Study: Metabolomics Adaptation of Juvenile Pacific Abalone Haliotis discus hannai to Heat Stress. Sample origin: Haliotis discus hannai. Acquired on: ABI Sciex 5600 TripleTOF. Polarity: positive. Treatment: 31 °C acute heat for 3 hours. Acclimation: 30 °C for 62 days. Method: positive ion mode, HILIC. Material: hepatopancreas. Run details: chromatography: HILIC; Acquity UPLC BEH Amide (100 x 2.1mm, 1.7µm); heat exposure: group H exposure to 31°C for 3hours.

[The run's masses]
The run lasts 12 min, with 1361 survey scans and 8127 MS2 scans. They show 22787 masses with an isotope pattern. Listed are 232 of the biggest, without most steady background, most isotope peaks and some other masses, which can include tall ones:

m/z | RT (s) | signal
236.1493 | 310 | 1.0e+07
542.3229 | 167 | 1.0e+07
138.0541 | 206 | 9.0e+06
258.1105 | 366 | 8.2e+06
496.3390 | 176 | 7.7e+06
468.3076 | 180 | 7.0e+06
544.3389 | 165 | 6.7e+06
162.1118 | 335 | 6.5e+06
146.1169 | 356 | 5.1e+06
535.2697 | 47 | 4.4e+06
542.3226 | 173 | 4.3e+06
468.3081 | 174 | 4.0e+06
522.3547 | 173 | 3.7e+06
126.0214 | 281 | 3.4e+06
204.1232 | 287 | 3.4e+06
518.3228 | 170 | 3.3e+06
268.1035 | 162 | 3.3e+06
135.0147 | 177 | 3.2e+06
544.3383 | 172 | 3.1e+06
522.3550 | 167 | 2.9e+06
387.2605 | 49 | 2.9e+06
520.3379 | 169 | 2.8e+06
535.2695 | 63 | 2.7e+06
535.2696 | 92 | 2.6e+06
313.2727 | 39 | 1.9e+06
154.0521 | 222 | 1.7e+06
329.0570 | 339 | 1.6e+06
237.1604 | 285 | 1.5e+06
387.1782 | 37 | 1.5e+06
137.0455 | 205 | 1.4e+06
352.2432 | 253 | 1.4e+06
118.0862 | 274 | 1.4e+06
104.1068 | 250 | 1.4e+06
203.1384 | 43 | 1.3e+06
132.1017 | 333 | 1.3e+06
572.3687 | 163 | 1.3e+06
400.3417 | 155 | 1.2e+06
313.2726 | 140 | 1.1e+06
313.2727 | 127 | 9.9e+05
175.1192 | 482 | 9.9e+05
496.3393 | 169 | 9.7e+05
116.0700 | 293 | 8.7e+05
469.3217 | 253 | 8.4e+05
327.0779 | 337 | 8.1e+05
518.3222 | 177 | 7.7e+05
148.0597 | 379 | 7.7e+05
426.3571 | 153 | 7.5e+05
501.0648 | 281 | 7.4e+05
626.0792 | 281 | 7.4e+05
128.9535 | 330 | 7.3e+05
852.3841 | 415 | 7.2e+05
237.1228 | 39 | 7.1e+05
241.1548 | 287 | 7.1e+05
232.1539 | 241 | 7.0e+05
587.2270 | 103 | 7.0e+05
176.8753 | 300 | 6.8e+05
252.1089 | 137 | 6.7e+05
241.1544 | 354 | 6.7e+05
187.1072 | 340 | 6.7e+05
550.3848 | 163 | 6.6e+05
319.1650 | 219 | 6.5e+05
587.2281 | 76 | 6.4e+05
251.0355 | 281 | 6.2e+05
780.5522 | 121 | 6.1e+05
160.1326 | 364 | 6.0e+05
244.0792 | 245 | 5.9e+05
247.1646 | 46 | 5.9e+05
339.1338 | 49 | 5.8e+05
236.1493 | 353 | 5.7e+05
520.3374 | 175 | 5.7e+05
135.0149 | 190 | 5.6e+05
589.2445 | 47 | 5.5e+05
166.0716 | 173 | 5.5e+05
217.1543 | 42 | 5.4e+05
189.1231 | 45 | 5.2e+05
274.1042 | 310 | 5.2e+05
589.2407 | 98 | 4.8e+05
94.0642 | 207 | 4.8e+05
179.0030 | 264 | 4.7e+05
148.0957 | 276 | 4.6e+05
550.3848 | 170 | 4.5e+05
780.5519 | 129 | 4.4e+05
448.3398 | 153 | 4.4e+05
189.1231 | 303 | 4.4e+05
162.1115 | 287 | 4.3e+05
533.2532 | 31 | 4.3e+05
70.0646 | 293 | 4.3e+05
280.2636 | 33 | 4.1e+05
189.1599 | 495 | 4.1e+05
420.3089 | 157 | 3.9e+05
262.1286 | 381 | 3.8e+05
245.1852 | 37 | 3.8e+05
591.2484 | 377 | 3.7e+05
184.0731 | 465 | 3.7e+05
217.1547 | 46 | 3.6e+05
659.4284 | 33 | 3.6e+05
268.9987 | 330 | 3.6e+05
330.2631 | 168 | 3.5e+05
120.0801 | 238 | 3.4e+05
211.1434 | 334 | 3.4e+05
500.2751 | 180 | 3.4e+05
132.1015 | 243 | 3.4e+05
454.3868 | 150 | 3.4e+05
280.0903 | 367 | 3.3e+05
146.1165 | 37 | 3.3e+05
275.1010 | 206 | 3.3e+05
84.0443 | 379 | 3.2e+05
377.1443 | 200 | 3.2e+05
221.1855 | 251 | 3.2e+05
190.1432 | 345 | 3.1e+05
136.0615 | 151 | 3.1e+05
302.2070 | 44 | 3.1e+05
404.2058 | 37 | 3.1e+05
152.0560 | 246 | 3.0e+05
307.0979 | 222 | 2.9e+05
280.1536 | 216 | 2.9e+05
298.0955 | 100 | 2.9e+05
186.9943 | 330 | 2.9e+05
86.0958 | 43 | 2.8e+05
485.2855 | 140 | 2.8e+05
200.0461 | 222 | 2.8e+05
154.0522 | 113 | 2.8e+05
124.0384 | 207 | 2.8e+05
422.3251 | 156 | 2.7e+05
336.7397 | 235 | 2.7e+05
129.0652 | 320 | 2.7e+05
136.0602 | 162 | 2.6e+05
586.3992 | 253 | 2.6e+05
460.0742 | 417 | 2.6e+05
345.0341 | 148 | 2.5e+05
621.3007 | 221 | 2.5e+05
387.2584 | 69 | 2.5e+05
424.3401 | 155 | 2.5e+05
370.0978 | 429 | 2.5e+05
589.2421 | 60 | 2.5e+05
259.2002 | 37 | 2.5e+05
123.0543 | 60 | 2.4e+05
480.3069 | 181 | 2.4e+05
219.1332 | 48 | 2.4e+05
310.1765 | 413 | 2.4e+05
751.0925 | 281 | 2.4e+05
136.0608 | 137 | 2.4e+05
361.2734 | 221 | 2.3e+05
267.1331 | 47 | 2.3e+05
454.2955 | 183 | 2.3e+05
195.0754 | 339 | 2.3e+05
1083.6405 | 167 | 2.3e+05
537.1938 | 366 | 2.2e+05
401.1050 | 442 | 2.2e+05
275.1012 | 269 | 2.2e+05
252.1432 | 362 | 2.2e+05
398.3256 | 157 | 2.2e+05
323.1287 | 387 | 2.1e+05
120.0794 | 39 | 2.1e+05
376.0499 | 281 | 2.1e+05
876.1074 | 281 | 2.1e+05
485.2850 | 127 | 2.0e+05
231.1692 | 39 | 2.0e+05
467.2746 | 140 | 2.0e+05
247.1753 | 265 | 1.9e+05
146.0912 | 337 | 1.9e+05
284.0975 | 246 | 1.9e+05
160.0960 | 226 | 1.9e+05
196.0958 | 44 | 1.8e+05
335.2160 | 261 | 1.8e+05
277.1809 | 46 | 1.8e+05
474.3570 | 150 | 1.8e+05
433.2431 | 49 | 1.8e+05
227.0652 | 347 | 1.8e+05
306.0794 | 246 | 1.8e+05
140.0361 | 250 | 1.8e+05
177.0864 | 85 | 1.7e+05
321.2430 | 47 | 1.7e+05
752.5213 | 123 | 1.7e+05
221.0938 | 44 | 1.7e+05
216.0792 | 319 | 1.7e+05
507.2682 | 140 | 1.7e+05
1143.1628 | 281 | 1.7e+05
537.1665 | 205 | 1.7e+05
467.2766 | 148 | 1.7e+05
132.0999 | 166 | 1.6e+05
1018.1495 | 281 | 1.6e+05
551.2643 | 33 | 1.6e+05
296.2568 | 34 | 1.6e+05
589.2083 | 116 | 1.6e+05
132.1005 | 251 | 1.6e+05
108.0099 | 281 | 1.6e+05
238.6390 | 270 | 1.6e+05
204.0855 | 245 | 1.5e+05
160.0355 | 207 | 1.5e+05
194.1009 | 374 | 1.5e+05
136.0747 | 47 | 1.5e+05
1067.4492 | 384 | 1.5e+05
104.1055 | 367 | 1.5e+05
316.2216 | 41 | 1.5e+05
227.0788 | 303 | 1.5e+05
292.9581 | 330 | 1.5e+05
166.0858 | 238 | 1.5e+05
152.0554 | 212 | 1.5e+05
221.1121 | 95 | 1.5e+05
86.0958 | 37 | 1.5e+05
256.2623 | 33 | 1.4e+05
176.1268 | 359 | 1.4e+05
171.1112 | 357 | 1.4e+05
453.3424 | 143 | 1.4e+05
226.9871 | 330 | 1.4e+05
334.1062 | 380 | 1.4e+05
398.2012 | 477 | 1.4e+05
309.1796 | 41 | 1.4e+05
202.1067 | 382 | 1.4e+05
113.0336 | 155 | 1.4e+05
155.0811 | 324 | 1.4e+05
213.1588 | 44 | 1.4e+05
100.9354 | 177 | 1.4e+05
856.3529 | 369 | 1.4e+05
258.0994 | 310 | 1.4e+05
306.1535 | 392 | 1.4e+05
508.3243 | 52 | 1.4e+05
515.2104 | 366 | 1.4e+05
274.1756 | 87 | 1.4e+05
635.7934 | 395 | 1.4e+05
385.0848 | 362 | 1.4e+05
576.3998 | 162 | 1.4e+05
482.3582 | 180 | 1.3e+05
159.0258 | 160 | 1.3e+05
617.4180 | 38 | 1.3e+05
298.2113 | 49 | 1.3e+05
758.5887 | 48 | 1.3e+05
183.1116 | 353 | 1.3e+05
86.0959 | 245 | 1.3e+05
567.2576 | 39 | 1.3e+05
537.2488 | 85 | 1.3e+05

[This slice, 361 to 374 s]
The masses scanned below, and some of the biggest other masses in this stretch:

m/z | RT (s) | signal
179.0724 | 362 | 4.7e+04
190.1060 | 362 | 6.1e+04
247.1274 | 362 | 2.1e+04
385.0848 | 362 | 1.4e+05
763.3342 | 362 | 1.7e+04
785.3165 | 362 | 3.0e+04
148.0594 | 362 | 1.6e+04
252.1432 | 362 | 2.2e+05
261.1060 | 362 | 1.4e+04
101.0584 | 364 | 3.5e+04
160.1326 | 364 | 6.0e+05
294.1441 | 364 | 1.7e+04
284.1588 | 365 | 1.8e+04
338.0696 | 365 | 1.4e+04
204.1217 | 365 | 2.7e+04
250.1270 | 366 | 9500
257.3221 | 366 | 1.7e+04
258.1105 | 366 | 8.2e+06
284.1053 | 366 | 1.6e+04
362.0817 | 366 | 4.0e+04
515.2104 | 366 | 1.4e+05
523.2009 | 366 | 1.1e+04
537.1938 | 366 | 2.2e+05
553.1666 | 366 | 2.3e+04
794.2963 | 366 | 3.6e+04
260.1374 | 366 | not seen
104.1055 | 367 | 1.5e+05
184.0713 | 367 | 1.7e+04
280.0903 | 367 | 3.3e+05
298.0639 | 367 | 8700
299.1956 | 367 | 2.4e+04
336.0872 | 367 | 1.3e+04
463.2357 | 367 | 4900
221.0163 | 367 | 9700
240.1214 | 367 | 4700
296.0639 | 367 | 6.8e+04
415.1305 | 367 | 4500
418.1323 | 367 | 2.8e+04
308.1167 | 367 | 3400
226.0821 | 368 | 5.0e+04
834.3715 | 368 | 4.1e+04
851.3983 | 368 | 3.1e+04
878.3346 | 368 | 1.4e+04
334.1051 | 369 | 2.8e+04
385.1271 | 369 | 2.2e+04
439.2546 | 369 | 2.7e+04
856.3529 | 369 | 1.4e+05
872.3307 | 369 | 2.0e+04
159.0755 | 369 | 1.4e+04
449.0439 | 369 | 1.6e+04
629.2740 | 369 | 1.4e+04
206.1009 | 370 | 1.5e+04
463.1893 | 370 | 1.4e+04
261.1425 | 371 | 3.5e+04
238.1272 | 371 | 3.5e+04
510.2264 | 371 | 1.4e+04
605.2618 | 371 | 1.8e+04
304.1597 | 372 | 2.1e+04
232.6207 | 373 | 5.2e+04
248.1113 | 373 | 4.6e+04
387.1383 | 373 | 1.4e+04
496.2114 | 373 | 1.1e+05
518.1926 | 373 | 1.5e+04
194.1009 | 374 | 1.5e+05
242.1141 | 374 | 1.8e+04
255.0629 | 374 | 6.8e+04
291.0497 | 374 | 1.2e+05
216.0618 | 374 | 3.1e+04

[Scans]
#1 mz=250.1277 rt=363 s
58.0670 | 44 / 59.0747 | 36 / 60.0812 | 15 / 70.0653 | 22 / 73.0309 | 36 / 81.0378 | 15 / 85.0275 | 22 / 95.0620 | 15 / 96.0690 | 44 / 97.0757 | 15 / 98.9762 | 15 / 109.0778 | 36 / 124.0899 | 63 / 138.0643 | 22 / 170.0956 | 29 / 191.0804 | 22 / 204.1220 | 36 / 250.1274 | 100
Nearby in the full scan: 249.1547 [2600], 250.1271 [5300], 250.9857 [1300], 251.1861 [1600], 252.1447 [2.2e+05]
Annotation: Precursor loses C6H12O6 to 70.0653. Fragments with one fitting formula: 109.0778 C6H9N2+, 95.0620 C5H7N2+, 70.0653 C4H8N+, 60.0812 C3H10N+, 58.0670 C3H8N+. Often a marker: 70.0653 (proline immonium); isomers are possible.

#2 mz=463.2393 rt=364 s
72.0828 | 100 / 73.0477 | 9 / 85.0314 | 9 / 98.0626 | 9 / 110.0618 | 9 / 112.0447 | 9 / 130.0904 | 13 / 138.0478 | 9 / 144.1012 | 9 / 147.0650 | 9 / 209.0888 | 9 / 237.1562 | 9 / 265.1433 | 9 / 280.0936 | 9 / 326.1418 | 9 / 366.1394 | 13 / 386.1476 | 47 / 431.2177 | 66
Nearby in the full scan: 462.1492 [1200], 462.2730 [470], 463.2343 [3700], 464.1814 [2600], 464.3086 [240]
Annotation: Precursor loses CH4O to 431.2177. Fragments with one fitting formula: 72.0828 C4H10N+.

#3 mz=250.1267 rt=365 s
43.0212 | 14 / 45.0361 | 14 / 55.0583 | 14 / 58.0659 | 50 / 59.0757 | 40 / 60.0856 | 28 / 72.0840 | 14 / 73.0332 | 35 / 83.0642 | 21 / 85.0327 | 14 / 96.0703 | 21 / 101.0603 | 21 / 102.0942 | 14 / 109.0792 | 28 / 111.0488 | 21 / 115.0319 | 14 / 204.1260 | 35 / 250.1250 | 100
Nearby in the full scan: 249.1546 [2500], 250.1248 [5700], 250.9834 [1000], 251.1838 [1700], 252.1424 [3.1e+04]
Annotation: Fragments with one fitting formula: 58.0659 C3H8N+.

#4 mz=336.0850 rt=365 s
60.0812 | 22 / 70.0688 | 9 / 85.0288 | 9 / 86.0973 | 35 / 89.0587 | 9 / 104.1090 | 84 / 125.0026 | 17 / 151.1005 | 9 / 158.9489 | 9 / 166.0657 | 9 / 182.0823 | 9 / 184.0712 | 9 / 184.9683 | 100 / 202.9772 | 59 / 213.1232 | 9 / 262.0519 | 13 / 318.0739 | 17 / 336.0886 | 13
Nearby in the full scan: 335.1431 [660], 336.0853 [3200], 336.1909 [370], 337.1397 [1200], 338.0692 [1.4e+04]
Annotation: Fragments with one fitting formula: 104.1090 C5H14NO+, 86.0973 C5H12N+, 60.0812 C3H10N+. Often a marker: 104.1090 (choline); isomers are possible.

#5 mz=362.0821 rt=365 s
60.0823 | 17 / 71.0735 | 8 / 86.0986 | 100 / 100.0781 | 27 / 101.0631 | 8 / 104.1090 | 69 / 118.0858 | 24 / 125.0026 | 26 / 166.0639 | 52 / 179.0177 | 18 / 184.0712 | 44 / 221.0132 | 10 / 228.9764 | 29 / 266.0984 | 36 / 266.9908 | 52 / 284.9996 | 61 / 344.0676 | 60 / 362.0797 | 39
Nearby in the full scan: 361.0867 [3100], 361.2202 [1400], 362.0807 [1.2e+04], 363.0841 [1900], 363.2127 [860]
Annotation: Ranked ion formulas (unconfirmed): C12H16N3O10+ 0.65. The first would be C12H15N3O10 as [M+H]+. Assuming C12H16N3O10+: fragments: 284.9996 C9H5N2O9+, 118.0858 C5H12NO2+, 100.0781 C5H10NO+, 86.0986 C5H12N+, 60.0823 C3H10N+.

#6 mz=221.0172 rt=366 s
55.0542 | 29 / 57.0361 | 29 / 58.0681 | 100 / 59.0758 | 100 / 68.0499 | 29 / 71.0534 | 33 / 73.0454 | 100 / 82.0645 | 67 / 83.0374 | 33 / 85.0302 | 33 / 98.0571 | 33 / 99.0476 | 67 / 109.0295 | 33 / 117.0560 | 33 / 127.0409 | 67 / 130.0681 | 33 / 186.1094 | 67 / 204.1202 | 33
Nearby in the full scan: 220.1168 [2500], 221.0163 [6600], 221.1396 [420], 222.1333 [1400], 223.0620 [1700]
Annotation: Composition C5H11NaO6P+; not identified further. Possibly formed in the source. Much of the strong signal is not assigned to this ion.

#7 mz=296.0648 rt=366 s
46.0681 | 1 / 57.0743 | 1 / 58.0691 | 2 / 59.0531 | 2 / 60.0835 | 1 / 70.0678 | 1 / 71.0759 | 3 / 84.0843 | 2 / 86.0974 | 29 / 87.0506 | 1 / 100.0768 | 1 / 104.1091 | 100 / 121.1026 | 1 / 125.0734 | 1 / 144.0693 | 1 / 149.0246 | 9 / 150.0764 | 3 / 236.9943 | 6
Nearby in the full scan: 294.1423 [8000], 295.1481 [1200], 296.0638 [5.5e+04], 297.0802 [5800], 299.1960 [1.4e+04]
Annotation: [M+K]+ of C8H20NO6P: Glycero-3-phosphocholine, C[N+](C)(C)CCOP(=O)([O-])OCC(O)CO. Likely class: Glycerophospholipids.
Annotated peaks:
86.0974: C5H12N+
104.1091: C5H14NO+ choline
236.9943: C5H11KO6P+
Candidates for C8H20NO6P [M+K]+, with the chance of each:
Glycero-3-phosphocholine, C[N+](C)(C)CCOP(=O)([O-])OCC(O)CO 0.93
other 0.07

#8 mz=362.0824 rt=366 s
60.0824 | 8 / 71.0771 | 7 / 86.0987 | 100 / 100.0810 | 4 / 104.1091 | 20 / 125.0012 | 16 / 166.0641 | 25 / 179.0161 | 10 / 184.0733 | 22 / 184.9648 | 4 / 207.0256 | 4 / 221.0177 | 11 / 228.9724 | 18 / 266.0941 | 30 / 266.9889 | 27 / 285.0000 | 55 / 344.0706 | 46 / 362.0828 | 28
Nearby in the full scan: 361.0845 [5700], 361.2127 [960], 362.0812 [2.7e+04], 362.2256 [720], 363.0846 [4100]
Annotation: Fragments with one fitting formula: 104.1091 C5H14NO+, 86.0987 C5H12N+, 60.0824 C3H10N+. Often a marker: 104.1091 (choline); isomers are possible.

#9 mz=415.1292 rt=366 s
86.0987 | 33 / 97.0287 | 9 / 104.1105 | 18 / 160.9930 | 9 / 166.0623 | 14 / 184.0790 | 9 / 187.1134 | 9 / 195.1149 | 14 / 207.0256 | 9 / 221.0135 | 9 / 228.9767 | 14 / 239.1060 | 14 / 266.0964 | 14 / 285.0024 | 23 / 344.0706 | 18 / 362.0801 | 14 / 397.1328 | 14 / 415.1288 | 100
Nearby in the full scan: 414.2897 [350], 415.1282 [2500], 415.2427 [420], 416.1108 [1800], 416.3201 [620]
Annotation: Fragments with one fitting formula: 86.0987 C5H12N+. Often a marker: 86.0987 (leucine or isoleucine immonium); isomers are possible.

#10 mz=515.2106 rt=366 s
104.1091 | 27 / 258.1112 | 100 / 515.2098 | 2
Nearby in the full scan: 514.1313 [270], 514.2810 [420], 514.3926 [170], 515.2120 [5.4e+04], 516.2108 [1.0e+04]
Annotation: Comes out with scan 7, and the two masses fit one molecule, C8H20NO6P, as [M+K]+ there and [2M+H]+ here. That would make the ion C16H41N2O12P2+.
Annotated peaks:
104.1091: C5H14NO+
258.1112: C8H21NO6P+

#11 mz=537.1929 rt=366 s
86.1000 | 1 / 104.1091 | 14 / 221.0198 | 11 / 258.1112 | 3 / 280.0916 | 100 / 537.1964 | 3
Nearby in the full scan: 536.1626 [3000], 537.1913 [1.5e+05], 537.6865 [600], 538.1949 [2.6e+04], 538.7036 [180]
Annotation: Elutes with scan 7, and the two masses fit one molecule, C8H20NO6P, as [M+K]+ there and [2M+Na]+ here. So this ion is probably C16H40N2NaO12P2+.
Annotated peaks:
104.1091: C5H14NO+
537.1964: C16H40N2NaO12P2+ (precursor)

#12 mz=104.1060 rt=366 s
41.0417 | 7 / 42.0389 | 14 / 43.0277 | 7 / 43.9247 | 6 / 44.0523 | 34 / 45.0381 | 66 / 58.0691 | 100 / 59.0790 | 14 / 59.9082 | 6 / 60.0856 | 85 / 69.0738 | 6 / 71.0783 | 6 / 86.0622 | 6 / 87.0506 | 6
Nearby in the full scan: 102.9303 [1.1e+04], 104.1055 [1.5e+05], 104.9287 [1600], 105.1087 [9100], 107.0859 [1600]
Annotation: Composition C5H14NO+; not identified further. Possibly formed in the source. Much of the strong signal is not assigned to this ion.

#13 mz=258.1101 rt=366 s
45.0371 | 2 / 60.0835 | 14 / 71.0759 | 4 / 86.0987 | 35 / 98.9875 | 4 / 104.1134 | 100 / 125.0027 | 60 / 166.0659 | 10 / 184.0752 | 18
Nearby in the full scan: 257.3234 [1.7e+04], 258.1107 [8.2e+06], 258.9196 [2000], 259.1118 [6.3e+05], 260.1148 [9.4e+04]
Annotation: Composition C8H21NO6P+; not identified further. Much of the strong signal is not assigned to this ion.

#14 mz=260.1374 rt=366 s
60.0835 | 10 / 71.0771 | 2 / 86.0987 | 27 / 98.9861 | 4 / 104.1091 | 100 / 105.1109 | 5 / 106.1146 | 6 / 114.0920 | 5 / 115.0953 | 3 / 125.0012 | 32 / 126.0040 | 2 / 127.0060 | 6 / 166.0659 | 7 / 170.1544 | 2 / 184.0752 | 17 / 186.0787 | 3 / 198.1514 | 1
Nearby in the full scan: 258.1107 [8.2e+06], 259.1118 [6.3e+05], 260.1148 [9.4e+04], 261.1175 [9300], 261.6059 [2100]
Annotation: Fragments with one fitting formula: 104.1091 C5H14NO+, 86.0987 C5H12N+. Often a marker: 104.1091 (choline); isomers are possible.

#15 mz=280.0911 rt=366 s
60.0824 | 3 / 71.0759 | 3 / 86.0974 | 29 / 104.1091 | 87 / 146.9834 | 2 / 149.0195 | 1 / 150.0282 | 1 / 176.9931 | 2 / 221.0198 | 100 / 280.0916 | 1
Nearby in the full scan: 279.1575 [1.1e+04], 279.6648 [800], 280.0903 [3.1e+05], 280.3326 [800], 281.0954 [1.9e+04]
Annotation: Comes out with scan 7, and the two masses fit one molecule, C8H20NO6P, as [M+K]+ there and [M+Na]+ here. Level 2: Glycero-3-phosphocholine | C8H20NO6P | [M+Na]+ | C[N+](C)(C)CCOP(=O)([O-])OCC(O)CO A positional isomer or stereoisomer could give the same spectrum. (Lipids and lipid-like molecules > Glycerophospholipids).
Annotated peaks:
60.0824: C3H10N+ protonated trimethylamine
86.0974: C5H12N+
104.1091: C5H14NO+ choline
146.9834: C2H5NaO4P+
176.9931: C3H7NaO5P+
221.0198: C5H11NaO6P+
280.0916: C8H20NNaO6P+ (precursor)

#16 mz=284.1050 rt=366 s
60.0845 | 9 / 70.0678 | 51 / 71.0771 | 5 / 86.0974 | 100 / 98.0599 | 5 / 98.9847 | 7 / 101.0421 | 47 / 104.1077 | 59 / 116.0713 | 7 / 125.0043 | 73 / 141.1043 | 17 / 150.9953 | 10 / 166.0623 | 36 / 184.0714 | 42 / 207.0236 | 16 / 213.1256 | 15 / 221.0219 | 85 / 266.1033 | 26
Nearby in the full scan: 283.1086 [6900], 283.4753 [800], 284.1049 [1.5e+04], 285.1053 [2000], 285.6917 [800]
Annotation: Fragments with one fitting formula: 116.0713 C5H10NO2+, 104.1077 C5H14NO+, 86.0974 C5H12N+. Often a marker: 104.1077 (choline); isomers are possible.

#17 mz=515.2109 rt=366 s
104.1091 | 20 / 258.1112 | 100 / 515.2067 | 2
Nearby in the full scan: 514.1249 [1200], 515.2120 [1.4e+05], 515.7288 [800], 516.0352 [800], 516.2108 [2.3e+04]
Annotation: Comes out with scan 7, and the two masses fit one molecule, C8H20NO6P, as [M+K]+ there and [2M+H]+ here. So this ion is probably C16H41N2O12P2+.
Annotated peaks:
104.1091: C5H14NO+
258.1112: C8H21NO6P+

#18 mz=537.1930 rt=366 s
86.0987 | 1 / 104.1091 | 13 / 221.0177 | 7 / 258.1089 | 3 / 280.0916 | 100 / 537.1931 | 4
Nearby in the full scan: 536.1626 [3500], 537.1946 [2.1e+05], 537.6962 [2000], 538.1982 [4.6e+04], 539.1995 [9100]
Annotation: Comes out with scan 7, and together they fit one molecule, C8H20NO6P, as [M+K]+ there and [2M+Na]+ here. That would make the ion C16H40N2NaO12P2+.
Annotated peaks:
104.1091: C5H14NO+
537.1931: C16H40N2NaO12P2+ (precursor)

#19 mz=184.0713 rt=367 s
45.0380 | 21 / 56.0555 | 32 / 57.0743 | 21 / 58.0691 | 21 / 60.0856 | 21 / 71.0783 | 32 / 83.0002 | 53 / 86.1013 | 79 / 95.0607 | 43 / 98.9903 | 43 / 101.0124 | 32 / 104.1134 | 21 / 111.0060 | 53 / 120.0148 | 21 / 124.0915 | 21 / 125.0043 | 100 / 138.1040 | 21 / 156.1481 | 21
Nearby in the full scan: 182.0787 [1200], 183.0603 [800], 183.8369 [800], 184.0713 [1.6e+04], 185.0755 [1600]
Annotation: Unknown.

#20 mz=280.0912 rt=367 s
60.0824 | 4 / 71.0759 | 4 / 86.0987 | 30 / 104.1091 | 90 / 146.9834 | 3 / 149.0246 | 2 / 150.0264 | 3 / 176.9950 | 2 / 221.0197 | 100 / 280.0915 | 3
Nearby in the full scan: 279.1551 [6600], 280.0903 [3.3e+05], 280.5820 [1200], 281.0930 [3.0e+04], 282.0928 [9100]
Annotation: Elutes with scan 7, and the two masses fit one molecule, C8H20NO6P, as [M+K]+ there and [M+Na]+ here. [M+Na]+, C8H20NO6P, C[N+](C)(C)CCOP(=O)([O-])OCC(O)CO, Glycero-3-phosphocholine [level 2]. Compound class: Glycerophospholipids.
Annotated peaks:
60.0824: C3H10N+ protonated trimethylamine
86.0987: C5H12N+
104.1091: C5H14NO+ choline
146.9834: C2H5NaO4P+
176.9950: C3H7NaO5P+
221.0197: C5H11NaO6P+
280.0915: C8H20NNaO6P+ (precursor)

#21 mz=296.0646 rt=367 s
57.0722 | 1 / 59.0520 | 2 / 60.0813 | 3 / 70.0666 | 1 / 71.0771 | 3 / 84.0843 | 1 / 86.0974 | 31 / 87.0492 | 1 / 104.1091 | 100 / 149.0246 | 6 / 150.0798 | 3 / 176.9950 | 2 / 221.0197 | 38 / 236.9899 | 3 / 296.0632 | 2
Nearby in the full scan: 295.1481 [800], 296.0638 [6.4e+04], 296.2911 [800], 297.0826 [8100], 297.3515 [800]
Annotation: Likely Glycero-3-phosphocholine, C[N+](C)(C)CCOP(=O)([O-])OCC(O)CO (C8H20NO6P, [M+K]+). Likely class: Glycerophospholipids.
Annotated peaks:
86.0974: C5H12N+
104.1091: C5H14NO+ choline
Candidates for C8H20NO6P [M+K]+, with the chance of each:
Glycero-3-phosphocholine, C[N+](C)(C)CCOP(=O)([O-])OCC(O)CO 0.82
other 0.18

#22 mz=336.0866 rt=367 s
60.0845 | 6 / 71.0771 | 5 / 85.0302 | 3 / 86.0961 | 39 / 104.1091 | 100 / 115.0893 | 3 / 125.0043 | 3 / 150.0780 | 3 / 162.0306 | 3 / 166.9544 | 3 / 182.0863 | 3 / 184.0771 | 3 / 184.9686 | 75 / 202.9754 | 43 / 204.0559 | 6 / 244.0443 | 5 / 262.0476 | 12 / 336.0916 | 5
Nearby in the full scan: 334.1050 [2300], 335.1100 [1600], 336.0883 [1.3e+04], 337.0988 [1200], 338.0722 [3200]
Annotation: Fragments with one fitting formula: 104.1091 C5H14NO+, 86.0961 C5H12N+. Often a marker: 104.1091 (choline), 86.0961 (leucine or isoleucine immonium); isomers are possible.

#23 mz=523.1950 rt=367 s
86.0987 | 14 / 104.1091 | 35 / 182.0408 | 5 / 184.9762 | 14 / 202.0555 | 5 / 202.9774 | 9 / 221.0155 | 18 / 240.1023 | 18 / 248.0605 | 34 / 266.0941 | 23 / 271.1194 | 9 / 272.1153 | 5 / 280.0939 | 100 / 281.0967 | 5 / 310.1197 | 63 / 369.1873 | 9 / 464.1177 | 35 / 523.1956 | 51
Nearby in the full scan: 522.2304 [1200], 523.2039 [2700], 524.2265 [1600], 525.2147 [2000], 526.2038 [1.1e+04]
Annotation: Fragments with one fitting formula: 104.1091 C5H14NO+, 86.0987 C5H12N+. Often a marker: 104.1091 (choline); isomers are possible.

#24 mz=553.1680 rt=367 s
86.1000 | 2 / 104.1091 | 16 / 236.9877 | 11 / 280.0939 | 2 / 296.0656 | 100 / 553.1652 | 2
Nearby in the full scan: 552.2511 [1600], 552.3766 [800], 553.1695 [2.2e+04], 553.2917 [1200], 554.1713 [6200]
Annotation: Elutes with scan 7, and the two masses fit one molecule, C8H20NO6P, as [M+K]+ there and [2M+K]+ here. So this ion is probably C16H40KN2O12P2+.

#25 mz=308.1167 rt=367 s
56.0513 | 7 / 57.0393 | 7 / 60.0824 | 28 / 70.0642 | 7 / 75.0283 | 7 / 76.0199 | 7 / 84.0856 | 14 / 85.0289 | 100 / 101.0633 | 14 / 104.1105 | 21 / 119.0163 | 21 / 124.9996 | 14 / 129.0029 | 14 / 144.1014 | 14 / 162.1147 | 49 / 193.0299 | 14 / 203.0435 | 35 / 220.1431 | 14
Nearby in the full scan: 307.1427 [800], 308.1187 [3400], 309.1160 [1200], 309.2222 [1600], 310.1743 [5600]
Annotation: Fragments with one fitting formula: 70.0642 C4H8N+, 60.0824 C3H10N+, 56.0513 C3H6N+.

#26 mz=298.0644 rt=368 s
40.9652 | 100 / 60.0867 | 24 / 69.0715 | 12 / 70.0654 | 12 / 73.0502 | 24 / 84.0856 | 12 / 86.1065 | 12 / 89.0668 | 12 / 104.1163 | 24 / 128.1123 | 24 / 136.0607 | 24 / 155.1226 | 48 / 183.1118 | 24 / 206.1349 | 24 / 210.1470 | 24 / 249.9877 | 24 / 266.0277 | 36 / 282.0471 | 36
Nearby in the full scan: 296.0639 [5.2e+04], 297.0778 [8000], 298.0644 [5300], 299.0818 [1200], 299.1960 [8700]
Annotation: Fragments with one fitting formula: 70.0654 C4H8N+, 69.0715 C5H9+.

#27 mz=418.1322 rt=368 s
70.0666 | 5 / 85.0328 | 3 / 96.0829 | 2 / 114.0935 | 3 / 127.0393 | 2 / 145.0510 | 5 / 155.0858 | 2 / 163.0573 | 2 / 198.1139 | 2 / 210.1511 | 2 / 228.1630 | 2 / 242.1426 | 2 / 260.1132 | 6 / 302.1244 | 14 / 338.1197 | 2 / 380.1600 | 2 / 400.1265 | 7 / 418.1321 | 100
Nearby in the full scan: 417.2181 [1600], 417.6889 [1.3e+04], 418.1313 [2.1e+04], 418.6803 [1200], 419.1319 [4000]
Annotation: Precursor loses H2O to 400.1265. Fragments with one fitting formula: 114.0935 C6H12NO+, 96.0829 C6H10N+, 70.0666 C4H8N+. Often a marker: 70.0666 (proline immonium); isomers are possible.

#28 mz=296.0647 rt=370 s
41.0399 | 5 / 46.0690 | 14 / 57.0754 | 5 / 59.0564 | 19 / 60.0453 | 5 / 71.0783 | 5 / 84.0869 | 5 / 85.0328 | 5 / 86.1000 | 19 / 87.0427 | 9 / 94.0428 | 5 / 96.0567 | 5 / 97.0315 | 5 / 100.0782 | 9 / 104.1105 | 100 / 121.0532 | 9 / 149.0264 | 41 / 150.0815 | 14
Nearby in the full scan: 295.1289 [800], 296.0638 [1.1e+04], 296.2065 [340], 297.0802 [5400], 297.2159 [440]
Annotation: Composition C8H20KNO6P+; not identified further. This ion alone may not settle the call. Much of the strong signal is not assigned to this ion.

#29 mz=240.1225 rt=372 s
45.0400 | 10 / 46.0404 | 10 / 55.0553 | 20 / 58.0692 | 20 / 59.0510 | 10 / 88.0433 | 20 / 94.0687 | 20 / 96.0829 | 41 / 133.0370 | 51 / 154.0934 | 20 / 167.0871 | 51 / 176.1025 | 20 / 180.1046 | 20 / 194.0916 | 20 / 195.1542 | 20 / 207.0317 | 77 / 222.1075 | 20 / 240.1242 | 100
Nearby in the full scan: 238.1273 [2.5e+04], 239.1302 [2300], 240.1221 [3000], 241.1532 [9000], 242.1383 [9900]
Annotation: Precursor loses C2H4O2 to 180.1046. Fragments with one fitting formula: 96.0829 C6H10N+, 59.0510 C3H7O+, 55.0553 C4H7+.

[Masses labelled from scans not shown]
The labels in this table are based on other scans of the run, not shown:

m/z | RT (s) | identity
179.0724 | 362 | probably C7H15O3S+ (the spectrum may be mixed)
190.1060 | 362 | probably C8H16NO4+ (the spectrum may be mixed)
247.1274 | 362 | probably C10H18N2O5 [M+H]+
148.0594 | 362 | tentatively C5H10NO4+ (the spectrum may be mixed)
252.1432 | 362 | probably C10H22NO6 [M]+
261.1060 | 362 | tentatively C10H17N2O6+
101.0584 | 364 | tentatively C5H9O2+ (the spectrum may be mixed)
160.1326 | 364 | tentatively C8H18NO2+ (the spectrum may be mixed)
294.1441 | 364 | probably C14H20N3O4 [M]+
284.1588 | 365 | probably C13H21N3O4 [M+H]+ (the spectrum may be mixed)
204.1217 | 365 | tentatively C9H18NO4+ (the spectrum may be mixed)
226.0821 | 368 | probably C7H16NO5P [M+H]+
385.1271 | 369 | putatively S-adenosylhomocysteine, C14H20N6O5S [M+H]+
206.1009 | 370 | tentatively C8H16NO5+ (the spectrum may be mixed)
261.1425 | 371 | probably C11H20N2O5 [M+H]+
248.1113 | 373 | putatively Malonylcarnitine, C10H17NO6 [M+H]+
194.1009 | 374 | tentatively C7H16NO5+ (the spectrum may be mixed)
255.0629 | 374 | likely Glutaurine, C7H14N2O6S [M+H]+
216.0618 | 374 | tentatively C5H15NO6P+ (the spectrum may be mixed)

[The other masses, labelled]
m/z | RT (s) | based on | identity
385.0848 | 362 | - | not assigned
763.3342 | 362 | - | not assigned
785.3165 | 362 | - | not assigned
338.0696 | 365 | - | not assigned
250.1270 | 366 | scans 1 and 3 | not assigned
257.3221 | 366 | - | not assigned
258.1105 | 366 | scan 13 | probably C8H21NO6P+ (the spectrum may be mixed)
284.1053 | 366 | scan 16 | not assigned
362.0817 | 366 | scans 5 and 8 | not assigned
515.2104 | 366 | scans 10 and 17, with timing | probably [2M+H]+ of the molecule that gives 280.0903 (putatively Glycero-3-phosphocholine)
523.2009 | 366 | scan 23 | not assigned
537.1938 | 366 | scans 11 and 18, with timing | probably [2M+Na]+ of the molecule that gives 280.0903 (putatively Glycero-3-phosphocholine)
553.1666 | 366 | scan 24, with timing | probably [2M+K]+ of the molecule that gives 280.0903 (putatively Glycero-3-phosphocholine)
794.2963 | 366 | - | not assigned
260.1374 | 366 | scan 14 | not assigned
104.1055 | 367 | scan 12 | probably C5H14NO+ (the spectrum may be mixed)
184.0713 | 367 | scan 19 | not assigned
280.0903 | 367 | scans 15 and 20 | putatively Glycero-3-phosphocholine, C8H20NO6P [M+Na]+
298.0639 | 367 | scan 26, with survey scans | probably an isotope peak of 296.0639
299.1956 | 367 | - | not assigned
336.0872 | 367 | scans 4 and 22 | not assigned
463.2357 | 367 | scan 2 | not assigned
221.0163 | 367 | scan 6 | probably C5H11NaO6P+ (the spectrum may be mixed)
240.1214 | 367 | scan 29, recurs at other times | not assigned (perhaps background, or a peak's tail)
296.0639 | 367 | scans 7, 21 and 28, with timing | probably [M+K]+ of the molecule that gives 280.0903 (putatively Glycero-3-phosphocholine)
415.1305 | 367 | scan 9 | not assigned
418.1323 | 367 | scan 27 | not assigned
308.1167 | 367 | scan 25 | not assigned
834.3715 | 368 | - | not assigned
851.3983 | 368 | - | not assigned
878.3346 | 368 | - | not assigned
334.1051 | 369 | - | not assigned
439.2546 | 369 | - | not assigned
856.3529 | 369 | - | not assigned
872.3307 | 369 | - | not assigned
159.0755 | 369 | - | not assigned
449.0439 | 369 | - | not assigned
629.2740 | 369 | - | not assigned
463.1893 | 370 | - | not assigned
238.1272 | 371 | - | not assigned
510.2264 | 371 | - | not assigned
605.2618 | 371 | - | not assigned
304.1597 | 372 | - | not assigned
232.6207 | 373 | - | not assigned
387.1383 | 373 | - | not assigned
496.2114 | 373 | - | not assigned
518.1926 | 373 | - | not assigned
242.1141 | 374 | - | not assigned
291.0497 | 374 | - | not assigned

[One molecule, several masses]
- At 367 s, 5 masses probably come from one molecule, putatively Glycero-3-phosphocholine (C8H20NO6P): 280.0903 [M+Na]+, 296.0639 [M+K]+, 515.2104 [2M+H]+, 537.1938 [2M+Na]+ and 553.1666 [2M+K]+.